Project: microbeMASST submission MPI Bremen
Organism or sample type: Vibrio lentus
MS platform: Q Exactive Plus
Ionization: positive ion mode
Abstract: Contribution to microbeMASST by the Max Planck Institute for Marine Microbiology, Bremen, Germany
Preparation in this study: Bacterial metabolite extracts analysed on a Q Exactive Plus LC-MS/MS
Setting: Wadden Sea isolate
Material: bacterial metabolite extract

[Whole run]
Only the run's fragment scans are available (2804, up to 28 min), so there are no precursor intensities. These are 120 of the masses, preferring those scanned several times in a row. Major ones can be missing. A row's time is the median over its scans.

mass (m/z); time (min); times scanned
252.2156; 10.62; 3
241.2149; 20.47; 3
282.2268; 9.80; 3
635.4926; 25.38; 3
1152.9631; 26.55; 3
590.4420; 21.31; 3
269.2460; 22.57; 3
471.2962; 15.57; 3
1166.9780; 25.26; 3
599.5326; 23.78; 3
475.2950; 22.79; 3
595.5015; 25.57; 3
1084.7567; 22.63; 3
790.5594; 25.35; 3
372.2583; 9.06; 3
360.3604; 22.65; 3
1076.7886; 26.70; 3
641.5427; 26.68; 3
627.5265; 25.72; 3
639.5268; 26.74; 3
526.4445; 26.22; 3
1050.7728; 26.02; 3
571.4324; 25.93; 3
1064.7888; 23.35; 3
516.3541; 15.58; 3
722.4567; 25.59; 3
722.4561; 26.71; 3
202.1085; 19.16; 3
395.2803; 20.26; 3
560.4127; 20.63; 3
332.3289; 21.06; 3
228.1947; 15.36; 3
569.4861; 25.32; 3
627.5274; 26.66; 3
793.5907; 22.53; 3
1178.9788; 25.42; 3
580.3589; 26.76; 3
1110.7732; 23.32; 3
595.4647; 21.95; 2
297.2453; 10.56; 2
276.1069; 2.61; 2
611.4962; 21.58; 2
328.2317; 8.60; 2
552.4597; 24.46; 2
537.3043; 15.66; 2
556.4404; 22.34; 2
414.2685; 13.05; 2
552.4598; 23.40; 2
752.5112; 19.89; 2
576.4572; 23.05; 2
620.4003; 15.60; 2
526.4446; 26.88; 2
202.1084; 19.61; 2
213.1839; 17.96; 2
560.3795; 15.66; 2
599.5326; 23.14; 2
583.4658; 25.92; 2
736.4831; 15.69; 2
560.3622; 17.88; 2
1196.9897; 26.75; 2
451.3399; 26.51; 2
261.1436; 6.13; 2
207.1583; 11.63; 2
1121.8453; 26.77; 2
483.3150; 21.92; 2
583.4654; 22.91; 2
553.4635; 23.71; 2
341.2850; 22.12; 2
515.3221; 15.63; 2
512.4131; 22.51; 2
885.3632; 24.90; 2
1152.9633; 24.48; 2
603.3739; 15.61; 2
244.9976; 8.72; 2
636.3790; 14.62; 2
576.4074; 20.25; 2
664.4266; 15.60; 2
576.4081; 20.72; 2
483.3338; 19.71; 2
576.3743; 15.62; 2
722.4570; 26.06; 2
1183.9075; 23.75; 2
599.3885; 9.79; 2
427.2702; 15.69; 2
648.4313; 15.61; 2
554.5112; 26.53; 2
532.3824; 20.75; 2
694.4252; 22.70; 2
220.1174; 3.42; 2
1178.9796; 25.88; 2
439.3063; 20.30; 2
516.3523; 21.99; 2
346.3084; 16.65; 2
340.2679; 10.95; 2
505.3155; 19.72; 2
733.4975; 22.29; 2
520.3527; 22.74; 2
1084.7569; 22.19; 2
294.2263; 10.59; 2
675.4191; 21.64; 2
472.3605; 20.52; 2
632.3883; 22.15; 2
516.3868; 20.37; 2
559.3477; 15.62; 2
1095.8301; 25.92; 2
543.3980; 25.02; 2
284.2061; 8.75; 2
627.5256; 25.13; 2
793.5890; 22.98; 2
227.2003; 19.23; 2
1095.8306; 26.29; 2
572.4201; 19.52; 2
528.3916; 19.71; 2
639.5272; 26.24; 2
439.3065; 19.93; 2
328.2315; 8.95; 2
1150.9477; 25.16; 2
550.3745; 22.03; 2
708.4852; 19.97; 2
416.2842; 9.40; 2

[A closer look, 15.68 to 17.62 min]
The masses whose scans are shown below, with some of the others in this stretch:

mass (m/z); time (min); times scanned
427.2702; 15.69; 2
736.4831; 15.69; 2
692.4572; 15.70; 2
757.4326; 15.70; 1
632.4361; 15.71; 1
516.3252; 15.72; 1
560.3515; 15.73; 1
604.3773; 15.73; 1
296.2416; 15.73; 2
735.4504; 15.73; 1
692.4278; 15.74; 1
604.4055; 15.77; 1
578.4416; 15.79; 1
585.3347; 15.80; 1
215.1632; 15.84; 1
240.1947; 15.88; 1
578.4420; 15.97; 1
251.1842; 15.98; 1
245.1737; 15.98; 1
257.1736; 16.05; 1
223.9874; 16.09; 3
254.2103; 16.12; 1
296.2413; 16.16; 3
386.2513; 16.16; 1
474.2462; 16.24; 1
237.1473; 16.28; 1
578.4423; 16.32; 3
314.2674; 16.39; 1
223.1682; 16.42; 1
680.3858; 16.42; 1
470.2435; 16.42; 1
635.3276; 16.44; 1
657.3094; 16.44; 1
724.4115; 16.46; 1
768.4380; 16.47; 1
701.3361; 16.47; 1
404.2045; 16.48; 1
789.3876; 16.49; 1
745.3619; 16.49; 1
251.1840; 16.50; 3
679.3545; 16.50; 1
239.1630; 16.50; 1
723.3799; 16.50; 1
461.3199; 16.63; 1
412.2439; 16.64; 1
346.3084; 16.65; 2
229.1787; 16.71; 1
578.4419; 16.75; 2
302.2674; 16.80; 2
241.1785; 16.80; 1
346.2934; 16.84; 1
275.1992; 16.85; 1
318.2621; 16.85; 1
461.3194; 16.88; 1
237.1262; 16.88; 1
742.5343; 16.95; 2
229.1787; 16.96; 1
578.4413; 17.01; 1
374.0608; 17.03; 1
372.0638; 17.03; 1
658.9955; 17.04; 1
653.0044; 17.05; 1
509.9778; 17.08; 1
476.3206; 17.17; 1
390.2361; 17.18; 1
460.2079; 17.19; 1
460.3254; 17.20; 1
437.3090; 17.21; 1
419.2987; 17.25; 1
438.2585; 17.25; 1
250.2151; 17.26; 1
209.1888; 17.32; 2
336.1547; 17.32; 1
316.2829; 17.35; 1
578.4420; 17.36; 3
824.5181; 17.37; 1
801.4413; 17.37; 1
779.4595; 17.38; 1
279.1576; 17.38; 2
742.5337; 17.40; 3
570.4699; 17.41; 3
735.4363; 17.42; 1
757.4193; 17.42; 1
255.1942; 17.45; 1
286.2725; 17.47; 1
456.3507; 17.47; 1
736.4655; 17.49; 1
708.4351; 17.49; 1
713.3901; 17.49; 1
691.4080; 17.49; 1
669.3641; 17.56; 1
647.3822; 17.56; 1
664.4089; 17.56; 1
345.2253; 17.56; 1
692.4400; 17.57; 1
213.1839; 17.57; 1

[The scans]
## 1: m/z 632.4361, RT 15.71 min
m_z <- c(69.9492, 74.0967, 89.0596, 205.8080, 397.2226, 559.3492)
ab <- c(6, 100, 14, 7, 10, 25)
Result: Low-mass fragments fit 89.0596 C4H9O2+, 74.0967 C4H12N+.

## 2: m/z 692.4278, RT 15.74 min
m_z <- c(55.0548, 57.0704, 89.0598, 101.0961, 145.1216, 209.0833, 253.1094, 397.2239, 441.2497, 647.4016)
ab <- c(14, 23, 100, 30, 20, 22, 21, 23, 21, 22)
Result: Low-mass fragments fit 101.0961 C6H13O+, 89.0598 C4H9O2+, 57.0704 C4H9+, 55.0548 C4H7+.

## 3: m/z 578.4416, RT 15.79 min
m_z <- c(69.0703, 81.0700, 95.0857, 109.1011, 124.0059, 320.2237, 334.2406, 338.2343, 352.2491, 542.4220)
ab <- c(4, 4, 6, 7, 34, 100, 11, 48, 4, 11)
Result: C31H64NO6S+; most likely C31H63NO6S as [M+H]+. No structure assigned. Class: Fatty Acyls.
Candidates for C31H63NO6S [M+H]+, with the chance of each:
0.12 CCCCCCCCCCCCCC(O)C(=O)NC(CS(=O)(=O)O)C(O)CCCCCCCCCCCCC
0.08 CC(C)CCCCCCCCCCC(O)C(=O)NC(CS(=O)(=O)O)C(O)CCCCCCCCCCC(C)C (in silico)
0.80 none of these
Peak assignments:
81.0700 C6H9+
95.0857 C7H11+
109.1011 C8H13+
124.0059 C2H6NO3S+
320.2237 C16H34NO3S+
334.2406 C17H36NO3S+
338.2343 C16H36NO4S+
542.4220 C31H60NO4S+ (2 H2O lost)

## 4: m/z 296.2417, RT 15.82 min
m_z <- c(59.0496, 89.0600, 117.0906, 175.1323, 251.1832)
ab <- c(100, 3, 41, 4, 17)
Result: C14H34NO5+; most likely C14H30O5 as [M+NH4]+. No structure assigned.
Candidates for C14H30O5 [M+NH4]+, with the chance of each:
0.27 CCOCC(C)OCC(C)OCC(C)OCC(C)O
0.08 2-[2-[2-(2-ethoxypropoxy)propoxy]propoxy]propan-1-ol, CCOC(C)COC(C)COC(C)COC(C)CO
0.03 CCOCCCOCCCOCCCOCCCO (in silico)
0.62 none of these
Peak assignments:
59.0496 C3H7O+
117.0906 C6H13O2+

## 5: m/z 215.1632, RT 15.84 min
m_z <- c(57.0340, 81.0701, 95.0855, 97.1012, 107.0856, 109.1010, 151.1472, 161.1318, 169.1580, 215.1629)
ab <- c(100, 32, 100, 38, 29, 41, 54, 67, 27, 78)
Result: C12H23O3+; most likely C12H22O3 as [M+H]+. No structure assigned.
Peak assignments:
57.0340 C3H5O+
81.0701 C6H9+
95.0855 C7H11+
97.1012 C7H13+
107.0856 C8H11+
109.1010 C8H13+
151.1472 C11H19+ (CH2O2 + H2O lost)
161.1318 C12H17+ (3 H2O lost)
169.1580 C11H21O+ (CH2O2 lost)
215.1629 precursor

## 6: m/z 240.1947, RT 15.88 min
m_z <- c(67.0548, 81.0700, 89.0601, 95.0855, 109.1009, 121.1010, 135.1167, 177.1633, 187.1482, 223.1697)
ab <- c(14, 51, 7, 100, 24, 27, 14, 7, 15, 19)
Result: Composition C14H26NO2+; not identified further.
Peak assignments:
67.0548 C5H7+
81.0700 C6H9+
95.0855 C7H11+
109.1009 C8H13+
121.1010 C9H13+
135.1167 C10H15+
177.1633 C13H21+ (CH5NO2 lost)
187.1482 C14H19+ (2 H2O + NH3 lost)
223.1697 C14H23O2+ (NH3 lost)

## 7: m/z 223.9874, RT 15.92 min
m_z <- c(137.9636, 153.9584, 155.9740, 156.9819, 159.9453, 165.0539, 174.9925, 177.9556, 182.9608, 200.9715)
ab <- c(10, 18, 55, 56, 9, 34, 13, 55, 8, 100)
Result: Likely inorganic or metal-containing ion.

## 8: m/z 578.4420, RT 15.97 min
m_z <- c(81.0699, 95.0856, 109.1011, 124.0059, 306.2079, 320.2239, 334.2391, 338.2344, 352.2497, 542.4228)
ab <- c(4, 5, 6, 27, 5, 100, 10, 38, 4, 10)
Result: C31H64NO6S+; most likely C31H63NO6S as [M+H]+. No structure assigned. Class: Fatty Acyls.
Candidates for C31H63NO6S [M+H]+, with the chance of each:
0.12 CCCCCCCCCCCCCC(O)C(=O)NC(CS(=O)(=O)O)C(O)CCCCCCCCCCCCC
0.08 CC(C)CCCCCCCCCCC(O)C(=O)NC(CS(=O)(=O)O)C(O)CCCCCCCCCCC(C)C (in silico)
0.80 none of these
Peak assignments:
81.0699 C6H9+
95.0856 C7H11+
109.1011 C8H13+
124.0059 C2H6NO3S+
320.2239 C16H34NO3S+
338.2344 C16H36NO4S+
542.4228 C31H60NO4S+ (2 H2O lost)

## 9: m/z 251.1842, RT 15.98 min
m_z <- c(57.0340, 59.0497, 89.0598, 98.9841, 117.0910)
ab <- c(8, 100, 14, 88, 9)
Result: [M+H]+ of C12H26O5; a weak lead is Tetrapropylene glycol, CC(O)COC(C)COC(C)COC(C)CO or something close to it. Class: Organooxygen compounds.
Candidates for C12H26O5 [M+H]+, with the chance of each:
0.41 Tetrapropylene glycol, CC(O)COC(C)COC(C)COC(C)CO
0.10 3-[3-[3-(3-hydroxypropoxy)propoxy]propoxy]propan-1-ol, OCCCOCCCOCCCOCCCO
0.06 CC(O)COCC(C)OC(C)COCC(C)O
0.06 CC(O)COC(C)COCC(C)OCC(C)O
0.06 1-[2-[2-(2-hydroxypropoxy)propoxy]propoxy]propan-2-ol, CC(O)COCC(C)OCC(C)OCC(C)O
0.31 none of these
Peak assignments:
57.0340 C3H5O+
59.0497 C3H7O+
89.0598 C4H9O2+
117.0910 C6H13O2+

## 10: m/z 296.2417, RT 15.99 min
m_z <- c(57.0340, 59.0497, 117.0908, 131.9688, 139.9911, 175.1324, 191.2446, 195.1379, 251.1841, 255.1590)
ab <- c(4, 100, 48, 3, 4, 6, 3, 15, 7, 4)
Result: Tentative composition C14H34NO5+.
Candidates for C14H30O5 [M+NH4]+, with the chance of each:
0.27 CCOCC(C)OCC(C)OCC(C)OCC(C)O
0.08 2-[2-[2-(2-ethoxypropoxy)propoxy]propoxy]propan-1-ol, CCOC(C)COC(C)COC(C)COC(C)CO
0.03 CCOCCCOCCCOCCCOCCCO (in silico)
0.62 none of these
Peak assignments:
59.0497 C3H7O+
117.0908 C6H13O2+
251.1841 C12H27O5+ (C2H7N lost)

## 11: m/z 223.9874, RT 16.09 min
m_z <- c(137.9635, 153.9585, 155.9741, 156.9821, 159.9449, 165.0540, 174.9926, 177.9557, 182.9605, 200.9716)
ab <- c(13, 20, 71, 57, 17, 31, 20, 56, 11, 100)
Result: Likely inorganic or metal-containing ion.

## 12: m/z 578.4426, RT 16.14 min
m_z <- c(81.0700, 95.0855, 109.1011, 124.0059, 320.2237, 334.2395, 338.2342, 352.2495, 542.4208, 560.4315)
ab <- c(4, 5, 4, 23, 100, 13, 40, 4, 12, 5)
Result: C31H64NO6S+; most likely C31H63NO6S as [M+H]+. No structure assigned.

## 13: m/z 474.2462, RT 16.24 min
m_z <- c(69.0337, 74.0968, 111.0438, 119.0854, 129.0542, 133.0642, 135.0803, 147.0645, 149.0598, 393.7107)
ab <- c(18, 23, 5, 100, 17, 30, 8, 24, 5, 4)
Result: Best formula C25H33N5O3 as [M+Na]+; not identified further.
Peak assignments:
69.0337 C4H5O+
74.0968 C4H12N+
111.0438 C6H7O2+
119.0854 C9H11+
129.0542 C6H9O3+
133.0642 C9H9O+
135.0803 C9H11O+
147.0645 C5H8N4Na+
149.0598 C9H9O2+

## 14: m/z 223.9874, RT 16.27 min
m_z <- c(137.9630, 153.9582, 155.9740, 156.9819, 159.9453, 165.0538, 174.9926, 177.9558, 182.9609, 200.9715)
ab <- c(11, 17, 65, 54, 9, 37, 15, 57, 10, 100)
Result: Likely inorganic or metal-containing ion.

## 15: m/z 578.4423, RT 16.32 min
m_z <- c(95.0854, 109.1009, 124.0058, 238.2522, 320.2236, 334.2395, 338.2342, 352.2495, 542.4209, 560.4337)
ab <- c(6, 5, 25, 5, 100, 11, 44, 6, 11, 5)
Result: C31H64NO6S+; most likely C31H63NO6S as [M+H]+. No structure assigned.

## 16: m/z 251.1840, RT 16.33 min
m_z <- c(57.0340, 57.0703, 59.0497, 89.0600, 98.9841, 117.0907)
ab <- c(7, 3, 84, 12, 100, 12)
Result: Composition C12H27O5+; not identified further. Class: Organooxygen compounds.
Peak assignments:
57.0340 C3H5O+
59.0497 C3H7O+
89.0600 C4H9O2+
117.0907 C6H13O2+

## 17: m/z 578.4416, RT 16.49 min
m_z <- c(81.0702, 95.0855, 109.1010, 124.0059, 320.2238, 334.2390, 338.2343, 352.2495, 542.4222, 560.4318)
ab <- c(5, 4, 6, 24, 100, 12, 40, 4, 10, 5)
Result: C31H64NO6S+; most likely C31H63NO6S as [M+H]+. No structure assigned. Class: Fatty Acyls.
Candidates for C31H63NO6S [M+H]+, with the chance of each:
0.12 CCCCCCCCCCCCCC(O)C(=O)NC(CS(=O)(=O)O)C(O)CCCCCCCCCCCCC
0.08 CC(C)CCCCCCCCCCC(O)C(=O)NC(CS(=O)(=O)O)C(O)CCCCCCCCCCC(C)C (in silico)
0.80 none of these
Peak assignments:
81.0702 C6H9+
95.0855 C7H11+
109.1010 C8H13+
124.0059 C2H6NO3S+
320.2238 C16H34NO3S+
338.2343 C16H36NO4S+
542.4222 C31H60NO4S+ (2 H2O lost)
560.4318 C31H62NO5S+ (H2O lost)

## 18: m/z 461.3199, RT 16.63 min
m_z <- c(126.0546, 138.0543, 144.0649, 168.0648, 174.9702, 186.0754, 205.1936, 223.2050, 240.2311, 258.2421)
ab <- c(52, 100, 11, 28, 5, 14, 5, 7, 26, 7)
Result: C23H45N2O7+; most likely C23H44N2O7 as [M+H]+. No structure assigned.
Peak assignments:
126.0546 C6H8NO2+
138.0543 C7H8NO2+
144.0649 C6H10NO3+
168.0648 C8H10NO3+
186.0754 C8H12NO4+
223.2050 C15H27O+
240.2311 C15H30NO+
258.2421 C15H32NO2+

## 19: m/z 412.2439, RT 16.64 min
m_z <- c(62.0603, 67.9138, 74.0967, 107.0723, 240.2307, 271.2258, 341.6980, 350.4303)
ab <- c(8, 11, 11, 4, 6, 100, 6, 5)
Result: lysophosphatidylethanolamine; LPE 13:0; C18H38NO7P; [M+H]+.
Peak assignments:
62.0603 C2H8NO+
74.0967 C4H12N+
271.2258 C16H31O3+

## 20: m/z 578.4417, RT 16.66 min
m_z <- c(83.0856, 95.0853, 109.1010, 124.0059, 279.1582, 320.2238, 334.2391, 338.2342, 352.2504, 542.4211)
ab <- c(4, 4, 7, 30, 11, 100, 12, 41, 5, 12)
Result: C31H64NO6S+; most likely C31H63NO6S as [M+H]+. No structure assigned. Class: Fatty Acyls.
Candidates for C31H63NO6S [M+H]+, with the chance of each:
0.12 CCCCCCCCCCCCCC(O)C(=O)NC(CS(=O)(=O)O)C(O)CCCCCCCCCCCCC
0.08 CC(C)CCCCCCCCCCC(O)C(=O)NC(CS(=O)(=O)O)C(O)CCCCCCCCCCC(C)C (in silico)
0.80 none of these
Peak assignments:
83.0856 C6H11+
95.0853 C7H11+
109.1010 C8H13+
124.0059 C2H6NO3S+
279.1582 C16H23O4+
320.2238 C16H34NO3S+
338.2342 C16H36NO4S+
352.2504 C17H38NO4S+
542.4211 C31H60NO4S+ (2 H2O lost)

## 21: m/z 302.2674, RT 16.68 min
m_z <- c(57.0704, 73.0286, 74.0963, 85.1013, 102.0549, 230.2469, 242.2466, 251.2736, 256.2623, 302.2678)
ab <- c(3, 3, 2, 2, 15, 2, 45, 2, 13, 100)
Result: C17H36NO3+; most likely C17H35NO3 as [M+H]+. No structure assigned.
Candidates for C17H35NO3 [M+H]+, with the chance of each:
0.34 CCCCCCCCCCCCCNC(C(=O)O)C(C)O
0.04 3-hydroxy-2-(tetradecylamino)propanoic acid, CCCCCCCCCCCCCCNC(CO)C(=O)O
0.03 O=C(O)CCNCCCCCCCCCCCCCCO (in silico)
0.59 none of these
Peak assignments:
57.0704 C4H9+
73.0286 C3H5O2+
74.0963 C4H12N+
85.1013 C6H13+
102.0549 C4H8NO2+
230.2469 C14H32NO+ (C3H4O2 lost)
242.2466 C15H32NO+ (C2H4O2 lost)
256.2623 C16H34NO+ (CH2O2 lost)
302.2678 precursor

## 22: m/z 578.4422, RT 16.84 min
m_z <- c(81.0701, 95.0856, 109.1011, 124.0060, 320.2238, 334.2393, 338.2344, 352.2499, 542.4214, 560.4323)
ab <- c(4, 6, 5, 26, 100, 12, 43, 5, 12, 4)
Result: C31H64NO6S+; most likely C31H63NO6S as [M+H]+. No structure assigned. Class: Fatty Acyls.
Candidates for C31H63NO6S [M+H]+, with the chance of each:
0.12 CCCCCCCCCCCCCC(O)C(=O)NC(CS(=O)(=O)O)C(O)CCCCCCCCCCCCC
0.08 CC(C)CCCCCCCCCCC(O)C(=O)NC(CS(=O)(=O)O)C(O)CCCCCCCCCCC(C)C (in silico)
0.80 none of these
Peak assignments:
81.0701 C6H9+
95.0856 C7H11+
109.1011 C8H13+
124.0060 C2H6NO3S+
320.2238 C16H34NO3S+
334.2393 C17H36NO3S+
338.2344 C16H36NO4S+
352.2499 C17H38NO4S+
542.4214 C31H60NO4S+ (2 H2O lost)
560.4323 C31H62NO5S+ (H2O lost)

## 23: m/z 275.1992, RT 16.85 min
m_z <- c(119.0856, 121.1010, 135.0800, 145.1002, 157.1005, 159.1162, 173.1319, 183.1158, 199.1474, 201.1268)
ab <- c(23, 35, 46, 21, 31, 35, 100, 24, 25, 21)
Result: Composition C18H27O2+; not identified further. Class: Prenol lipids.
Peak assignments:
119.0856 C9H11+
121.1010 C9H13+
135.0800 C9H11O+
145.1002 C11H13+
157.1005 C12H13+
159.1162 C12H15+
173.1319 C13H17+
199.1474 C15H19+ (C3H8O2 lost)
201.1268 C14H17O+ (C4H10O lost)

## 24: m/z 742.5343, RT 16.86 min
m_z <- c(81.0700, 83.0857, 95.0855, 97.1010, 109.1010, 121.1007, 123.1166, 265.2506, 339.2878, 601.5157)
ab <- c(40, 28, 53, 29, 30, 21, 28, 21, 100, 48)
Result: phosphatidylethanolamine; PE 36:3; C41H76NO8P; [M+H]+.
Peak assignments:
81.0700 C6H9+
83.0857 C6H11+
95.0855 C7H11+
97.1010 C7H13+
109.1010 C8H13+
121.1007 C9H13+
123.1166 C9H15+
339.2878 C21H39O3+

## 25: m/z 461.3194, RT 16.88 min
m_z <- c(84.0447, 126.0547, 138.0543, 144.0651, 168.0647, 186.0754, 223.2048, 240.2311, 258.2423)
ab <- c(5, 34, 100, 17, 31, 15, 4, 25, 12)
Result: C23H45N2O7+; most likely C23H44N2O7 as [M+H]+. No structure assigned.
Peak assignments:
84.0447 C4H6NO+
126.0547 C6H8NO2+
138.0543 C7H8NO2+
144.0651 C6H10NO3+
168.0647 C8H10NO3+
186.0754 C8H12NO4+
223.2048 C15H27O+
240.2311 C15H30NO+
258.2423 C15H32NO2+

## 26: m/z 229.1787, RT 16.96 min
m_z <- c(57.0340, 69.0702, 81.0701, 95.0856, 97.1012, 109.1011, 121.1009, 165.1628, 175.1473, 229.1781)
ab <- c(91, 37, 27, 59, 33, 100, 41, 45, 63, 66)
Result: C13H25O3+; most likely C13H24O3 as [M+H]+. No structure assigned.
Candidates for C13H24O3 [M+H]+, with the chance of each:
0.15 12-keto tridecanoic acid, CC(=O)CCCCCCCCCCC(=O)O
0.85 none of these
Peak assignments:
57.0340 C3H5O+
69.0702 C5H9+
81.0701 C6H9+
95.0856 C7H11+
97.1012 C7H13+
109.1011 C8H13+
121.1009 C9H13+
165.1628 C12H21+ (CH2O2 + H2O lost)
175.1473 C13H19+ (3 H2O lost)
229.1781 precursor

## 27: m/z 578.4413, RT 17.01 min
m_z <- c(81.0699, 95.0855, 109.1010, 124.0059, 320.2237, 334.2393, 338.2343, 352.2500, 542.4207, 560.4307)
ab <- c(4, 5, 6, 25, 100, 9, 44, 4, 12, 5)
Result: C31H64NO6S+; most likely C31H63NO6S as [M+H]+. No structure assigned. Class: Fatty Acyls.
Candidates for C31H63NO6S [M+H]+, with the chance of each:
0.12 CCCCCCCCCCCCCC(O)C(=O)NC(CS(=O)(=O)O)C(O)CCCCCCCCCCCCC
0.08 CC(C)CCCCCCCCCCC(O)C(=O)NC(CS(=O)(=O)O)C(O)CCCCCCCCCCC(C)C (in silico)
0.80 none of these
Peak assignments:
95.0855 C7H11+
109.1010 C8H13+
124.0059 C2H6NO3S+
320.2237 C16H34NO3S+
334.2393 C17H36NO3S+
338.2343 C16H36NO4S+

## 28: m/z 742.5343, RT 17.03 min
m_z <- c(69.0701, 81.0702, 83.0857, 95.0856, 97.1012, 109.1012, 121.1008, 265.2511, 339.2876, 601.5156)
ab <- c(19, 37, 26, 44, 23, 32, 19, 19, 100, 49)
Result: PE 36:3, C41H76NO8P, [M+H]+; phosphatidylethanolamine by its class-specific fragments.
Peak assignments:
69.0701 C5H9+
81.0702 C6H9+
83.0857 C6H11+
95.0856 C7H11+
97.1012 C7H13+
109.1012 C8H13+
121.1008 C9H13+
339.2876 C21H39O3+

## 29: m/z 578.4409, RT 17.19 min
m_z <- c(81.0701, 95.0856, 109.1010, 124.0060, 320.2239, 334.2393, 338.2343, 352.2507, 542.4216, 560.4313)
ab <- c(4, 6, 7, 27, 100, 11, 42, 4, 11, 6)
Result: C31H64NO6S+; most likely C31H63NO6S as [M+H]+. No structure assigned. Class: Fatty Acyls.
Candidates for C31H63NO6S [M+H]+, with the chance of each:
0.12 CCCCCCCCCCCCCC(O)C(=O)NC(CS(=O)(=O)O)C(O)CCCCCCCCCCCCC
0.08 CC(C)CCCCCCCCCCC(O)C(=O)NC(CS(=O)(=O)O)C(O)CCCCCCCCCCC(C)C (in silico)
0.80 none of these
Peak assignments:
95.0856 C7H11+
109.1010 C8H13+
124.0060 C2H6NO3S+
320.2239 C16H34NO3S+
334.2393 C17H36NO3S+
338.2343 C16H36NO4S+
542.4216 C31H60NO4S+ (2 H2O lost)

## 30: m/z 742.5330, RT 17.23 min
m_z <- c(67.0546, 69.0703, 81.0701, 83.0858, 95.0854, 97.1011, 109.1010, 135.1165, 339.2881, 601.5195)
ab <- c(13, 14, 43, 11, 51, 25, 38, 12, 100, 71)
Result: Lipid: PE 36:3 (C41H76NO8P, [M+H]+).
Peak assignments:
67.0546 C5H7+
69.0703 C5H9+
81.0701 C6H9+
83.0858 C6H11+
95.0854 C7H11+
97.1011 C7H13+
109.1010 C8H13+
135.1165 C10H15+
339.2881 C21H39O3+
601.5195 C39H69O4+

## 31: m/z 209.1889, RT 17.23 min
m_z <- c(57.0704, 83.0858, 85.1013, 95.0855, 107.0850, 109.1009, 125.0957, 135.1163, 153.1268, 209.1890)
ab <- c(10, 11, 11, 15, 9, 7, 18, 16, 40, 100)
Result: Composition C14H25O+; not identified further.
Peak assignments:
57.0704 C4H9+
83.0858 C6H11+
85.1013 C6H13+
95.0855 C7H11+
107.0850 C8H11+
109.1009 C8H13+
125.0957 C8H13O+ (C6H12 lost)
135.1163 C10H15+ (C4H10O lost)
153.1268 C10H17O+ (C4H8 lost)
209.1890 precursor

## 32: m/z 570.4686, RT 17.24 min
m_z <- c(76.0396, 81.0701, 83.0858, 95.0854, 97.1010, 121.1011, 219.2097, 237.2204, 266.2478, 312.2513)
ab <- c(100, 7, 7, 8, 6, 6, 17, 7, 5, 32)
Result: C33H64NO6+; most likely C33H63NO6 as [M+H]+. No structure assigned. Class: Carboxylic acids and derivatives.
Candidates for C33H63NO6 [M+H]+, with the chance of each:
0.20 CC(C)CCCCCCCCCCC(CC(=O)NCC(=O)O)OC(=O)CC(O)CCCCCCCCCC(C)C (in silico)
0.80 none of these
Peak assignments:
76.0396 C2H6NO2+
81.0701 C6H9+
83.0858 C6H11+
95.0854 C7H11+
97.1010 C7H13+
121.1011 C9H13+
219.2097 C16H27+
237.2204 C16H29O+
266.2478 C17H32NO+

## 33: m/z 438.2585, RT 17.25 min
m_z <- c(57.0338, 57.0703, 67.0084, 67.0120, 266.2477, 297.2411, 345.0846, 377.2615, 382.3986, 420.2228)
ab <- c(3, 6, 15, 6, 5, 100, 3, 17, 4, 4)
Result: LPE 15:1, C20H40NO7P, [M+H]+; lysophosphatidylethanolamine by its class-specific fragments.
Peak assignments:
57.0703 C4H9+
266.2477 C17H32NO+
297.2411 C18H33O3+

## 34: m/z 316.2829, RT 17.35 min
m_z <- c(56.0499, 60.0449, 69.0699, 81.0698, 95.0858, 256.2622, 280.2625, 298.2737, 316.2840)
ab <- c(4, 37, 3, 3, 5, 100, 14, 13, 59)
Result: C18H38NO3+; most likely C18H37NO3 as [M+H]+. No structure assigned.
Peak assignments:
60.0449 C2H6NO+
95.0858 C7H11+
256.2622 C16H34NO+ (C2H4O2 lost)
280.2625 C18H34NO+ (2 H2O lost)
298.2737 C18H36NO2+ (H2O lost)
316.2840 precursor

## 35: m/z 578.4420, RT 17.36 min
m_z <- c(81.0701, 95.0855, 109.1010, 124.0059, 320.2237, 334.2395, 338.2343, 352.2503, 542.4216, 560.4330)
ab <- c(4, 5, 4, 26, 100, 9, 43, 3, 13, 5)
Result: C31H64NO6S+; most likely C31H63NO6S as [M+H]+. No structure assigned. Class: Fatty Acyls.
Candidates for C31H63NO6S [M+H]+, with the chance of each:
0.12 CCCCCCCCCCCCCC(O)C(=O)NC(CS(=O)(=O)O)C(O)CCCCCCCCCCCCC
0.08 CC(C)CCCCCCCCCCC(O)C(=O)NC(CS(=O)(=O)O)C(O)CCCCCCCCCCC(C)C (in silico)
0.80 none of these
Peak assignments:
95.0855 C7H11+
109.1010 C8H13+
124.0059 C2H6NO3S+
320.2237 C16H34NO3S+
334.2395 C17H36NO3S+
338.2343 C16H36NO4S+
542.4216 C31H60NO4S+ (2 H2O lost)
560.4330 C31H62NO5S+ (H2O lost)

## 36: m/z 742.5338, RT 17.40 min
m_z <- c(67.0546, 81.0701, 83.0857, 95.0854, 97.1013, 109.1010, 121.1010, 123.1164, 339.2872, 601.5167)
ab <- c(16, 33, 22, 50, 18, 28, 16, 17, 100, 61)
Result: phosphatidylethanolamine; PE 36:3; C41H76NO8P; [M+H]+.
Peak assignments:
67.0546 C5H7+
81.0701 C6H9+
83.0857 C6H11+
95.0854 C7H11+
97.1013 C7H13+
109.1010 C8H13+
121.1010 C9H13+
123.1164 C9H15+
601.5167 C39H69O4+

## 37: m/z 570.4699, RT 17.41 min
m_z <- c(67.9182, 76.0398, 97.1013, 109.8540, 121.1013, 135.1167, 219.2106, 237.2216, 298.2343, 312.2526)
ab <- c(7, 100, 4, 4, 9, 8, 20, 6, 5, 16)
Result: Composition C33H64NO6+; not identified further. Class: Carboxylic acids and derivatives.
Peak assignments:
76.0398 C2H6NO2+
97.1013 C7H13+
121.1013 C9H13+
135.1167 C10H15+
219.2106 C16H27+
237.2216 C16H29O+
312.2526 C18H34NO3+

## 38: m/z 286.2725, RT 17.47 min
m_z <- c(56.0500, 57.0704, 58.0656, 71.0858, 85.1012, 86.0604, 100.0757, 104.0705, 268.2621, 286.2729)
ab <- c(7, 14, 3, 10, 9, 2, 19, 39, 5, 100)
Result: C17H36NO2+; most likely C17H35NO2 as [M+H]+. No structure assigned.
Candidates for C17H35NO2 [M+H]+, with the chance of each:
0.10 4-oxido-4-tridecylmorpholin-4-ium, CCCCCCCCCCCCC[N+]1([O-])CCOCC1
0.90 none of these
Peak assignments:
56.0500 C3H6N+
57.0704 C4H9+
58.0656 C3H8N+
71.0858 C5H11+
85.1012 C6H13+
86.0604 C4H8NO+
100.0757 C5H10NO+
104.0705 C4H10NO2+
286.2729 precursor

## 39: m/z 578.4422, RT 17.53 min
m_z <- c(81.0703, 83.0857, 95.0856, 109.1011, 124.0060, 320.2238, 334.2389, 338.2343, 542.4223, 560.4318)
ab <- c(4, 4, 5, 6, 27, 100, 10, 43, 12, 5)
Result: C31H64NO6S+; most likely C31H63NO6S as [M+H]+. No structure assigned. Class: Fatty Acyls.
Candidates for C31H63NO6S [M+H]+, with the chance of each:
0.12 CCCCCCCCCCCCCC(O)C(=O)NC(CS(=O)(=O)O)C(O)CCCCCCCCCCCCC
0.08 CC(C)CCCCCCCCCCC(O)C(=O)NC(CS(=O)(=O)O)C(O)CCCCCCCCCCC(C)C (in silico)
0.80 none of these
Peak assignments:
95.0856 C7H11+
109.1011 C8H13+
124.0060 C2H6NO3S+
320.2238 C16H34NO3S+
338.2343 C16H36NO4S+
542.4223 C31H60NO4S+ (2 H2O lost)
560.4318 C31H62NO5S+ (H2O lost)

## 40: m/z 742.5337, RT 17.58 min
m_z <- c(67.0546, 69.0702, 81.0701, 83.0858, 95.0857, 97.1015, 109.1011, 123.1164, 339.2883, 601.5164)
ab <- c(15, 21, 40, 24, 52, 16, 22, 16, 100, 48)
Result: PE 36:3, C41H76NO8P, [M+H]+; phosphatidylethanolamine by its class-specific fragments.
Peak assignments:
67.0546 C5H7+
69.0702 C5H9+
81.0701 C6H9+
83.0858 C6H11+
95.0857 C7H11+
97.1015 C7H13+
109.1011 C8H13+
123.1164 C9H15+
339.2883 C21H39O3+
601.5164 C39H69O4+

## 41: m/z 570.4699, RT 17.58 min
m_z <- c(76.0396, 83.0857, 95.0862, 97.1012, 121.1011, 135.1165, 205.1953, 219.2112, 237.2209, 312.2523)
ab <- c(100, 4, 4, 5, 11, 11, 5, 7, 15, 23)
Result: Composition C33H64NO6+; not identified further. Class: Carboxylic acids and derivatives.
Peak assignments:
76.0396 C2H6NO2+
83.0857 C6H11+
95.0862 C7H11+
97.1012 C7H13+
121.1011 C9H13+
135.1165 C10H15+
205.1953 C15H25+
219.2112 C16H27+
237.2209 C16H29O+
312.2523 C18H34NO3+

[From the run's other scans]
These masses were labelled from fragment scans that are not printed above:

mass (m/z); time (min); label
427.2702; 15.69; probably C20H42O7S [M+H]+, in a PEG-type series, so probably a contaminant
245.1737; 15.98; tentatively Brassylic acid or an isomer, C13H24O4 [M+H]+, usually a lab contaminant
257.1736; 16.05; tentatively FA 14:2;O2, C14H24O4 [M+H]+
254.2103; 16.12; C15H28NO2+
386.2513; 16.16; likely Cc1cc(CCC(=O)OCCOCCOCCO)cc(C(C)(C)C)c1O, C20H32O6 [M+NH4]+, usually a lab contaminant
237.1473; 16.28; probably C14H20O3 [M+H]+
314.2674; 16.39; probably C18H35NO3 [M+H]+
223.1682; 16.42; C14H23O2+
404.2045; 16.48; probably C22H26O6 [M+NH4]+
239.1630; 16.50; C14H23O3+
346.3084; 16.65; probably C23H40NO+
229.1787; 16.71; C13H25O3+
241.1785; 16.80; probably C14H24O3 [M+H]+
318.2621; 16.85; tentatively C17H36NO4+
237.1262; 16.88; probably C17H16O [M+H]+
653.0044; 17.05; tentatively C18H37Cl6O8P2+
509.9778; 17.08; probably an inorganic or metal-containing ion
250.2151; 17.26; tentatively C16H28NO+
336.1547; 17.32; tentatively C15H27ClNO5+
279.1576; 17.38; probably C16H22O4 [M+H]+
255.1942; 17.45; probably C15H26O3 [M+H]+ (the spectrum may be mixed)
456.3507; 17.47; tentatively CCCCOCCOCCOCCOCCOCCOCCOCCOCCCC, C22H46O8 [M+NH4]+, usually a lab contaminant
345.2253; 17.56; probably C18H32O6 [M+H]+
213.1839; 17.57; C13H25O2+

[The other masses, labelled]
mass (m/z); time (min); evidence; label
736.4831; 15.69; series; likely an ethoxylated polymer, one of a series 44.026 Da apart in neutral mass
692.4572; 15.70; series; likely an ethoxylated polymer, one of a series 44.026 Da apart in neutral mass
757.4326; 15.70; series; likely an ethoxylated polymer, one of a series 44.026 Da apart in neutral mass
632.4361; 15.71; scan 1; not assigned
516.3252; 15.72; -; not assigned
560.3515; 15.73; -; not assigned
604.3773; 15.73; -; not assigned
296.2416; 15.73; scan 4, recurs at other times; probably C14H30O5 [M+NH4]+ (perhaps background, or a peak's tail)
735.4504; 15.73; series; likely an ethoxylated polymer, one of a series 44.026 Da apart in neutral mass
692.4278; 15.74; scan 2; not assigned
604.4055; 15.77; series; likely an ethoxylated polymer, one of a series 44.026 Da apart in neutral mass
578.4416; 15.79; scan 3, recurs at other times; probably C31H63NO6S [M+H]+ (perhaps background, or a peak's tail)
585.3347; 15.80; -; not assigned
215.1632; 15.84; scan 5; probably C12H22O3 [M+H]+
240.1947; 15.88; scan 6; C14H26NO2+
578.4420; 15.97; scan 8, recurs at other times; probably C31H63NO6S [M+H]+ (perhaps background, or a peak's tail)
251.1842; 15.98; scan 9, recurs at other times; tentatively Tetrapropylene glycol or an isomer, C12H26O5 [M+H]+, usually a lab contaminant (perhaps background, or a peak's tail)
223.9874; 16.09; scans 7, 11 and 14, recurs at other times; probably an inorganic or metal-containing ion (perhaps background, or a peak's tail)
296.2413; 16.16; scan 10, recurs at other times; tentatively C14H34NO5+ (perhaps background, or a peak's tail)
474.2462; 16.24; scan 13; probably C25H33N5O3 [M+Na]+
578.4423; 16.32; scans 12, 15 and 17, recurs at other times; probably C31H63NO6S [M+H]+ (perhaps background, or a peak's tail)
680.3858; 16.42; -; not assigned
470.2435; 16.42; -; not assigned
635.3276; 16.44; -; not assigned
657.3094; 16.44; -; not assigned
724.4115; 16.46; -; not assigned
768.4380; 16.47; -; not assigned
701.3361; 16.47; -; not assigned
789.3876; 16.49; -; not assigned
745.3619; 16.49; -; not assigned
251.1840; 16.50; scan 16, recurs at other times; C12H27O5+ (perhaps background, or a peak's tail)
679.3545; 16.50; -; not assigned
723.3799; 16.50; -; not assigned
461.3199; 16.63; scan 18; probably C23H44N2O7 [M+H]+
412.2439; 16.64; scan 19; LPE 13:0, C18H38NO7P [M+H]+
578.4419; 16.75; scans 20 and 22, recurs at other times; probably C31H63NO6S [M+H]+ (perhaps background, or a peak's tail)
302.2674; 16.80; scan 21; probably C17H35NO3 [M+H]+
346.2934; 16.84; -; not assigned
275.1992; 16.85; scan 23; C18H27O2+
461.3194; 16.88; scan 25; probably C23H44N2O7 [M+H]+
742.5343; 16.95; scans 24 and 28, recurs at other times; PE 36:3, C41H76NO8P [M+H]+ (perhaps background, or a peak's tail)
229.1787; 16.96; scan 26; probably C13H24O3 [M+H]+
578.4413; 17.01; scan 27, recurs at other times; probably C31H63NO6S [M+H]+ (perhaps background, or a peak's tail)
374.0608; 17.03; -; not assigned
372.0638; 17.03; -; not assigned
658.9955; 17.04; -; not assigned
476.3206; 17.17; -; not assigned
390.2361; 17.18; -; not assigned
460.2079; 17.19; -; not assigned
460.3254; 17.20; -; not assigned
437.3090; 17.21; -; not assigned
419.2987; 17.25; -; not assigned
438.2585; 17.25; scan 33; LPE 15:1, C20H40NO7P [M+H]+
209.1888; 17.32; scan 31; C14H25O+
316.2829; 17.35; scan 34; probably C18H37NO3 [M+H]+
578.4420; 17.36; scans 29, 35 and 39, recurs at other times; probably C31H63NO6S [M+H]+ (perhaps background, or a peak's tail)
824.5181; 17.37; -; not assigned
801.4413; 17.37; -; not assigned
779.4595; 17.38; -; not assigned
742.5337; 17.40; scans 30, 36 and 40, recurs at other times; PE 36:3, C41H76NO8P [M+H]+ (perhaps background, or a peak's tail)
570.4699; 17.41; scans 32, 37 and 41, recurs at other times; probably C33H63NO6 [M+H]+ (perhaps background, or a peak's tail)
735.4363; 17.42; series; likely an ethoxylated polymer, one of a series 44.026 Da apart in neutral mass
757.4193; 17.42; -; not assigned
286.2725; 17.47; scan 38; probably C17H35NO2 [M+H]+
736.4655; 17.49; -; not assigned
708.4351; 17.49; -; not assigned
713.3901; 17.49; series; likely an ethoxylated polymer, one of a series 44.026 Da apart in neutral mass
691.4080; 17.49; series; likely an ethoxylated polymer, one of a series 44.026 Da apart in neutral mass
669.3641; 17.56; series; likely an ethoxylated polymer, one of a series 44.026 Da apart in neutral mass
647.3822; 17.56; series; likely an ethoxylated polymer, one of a series 44.026 Da apart in neutral mass
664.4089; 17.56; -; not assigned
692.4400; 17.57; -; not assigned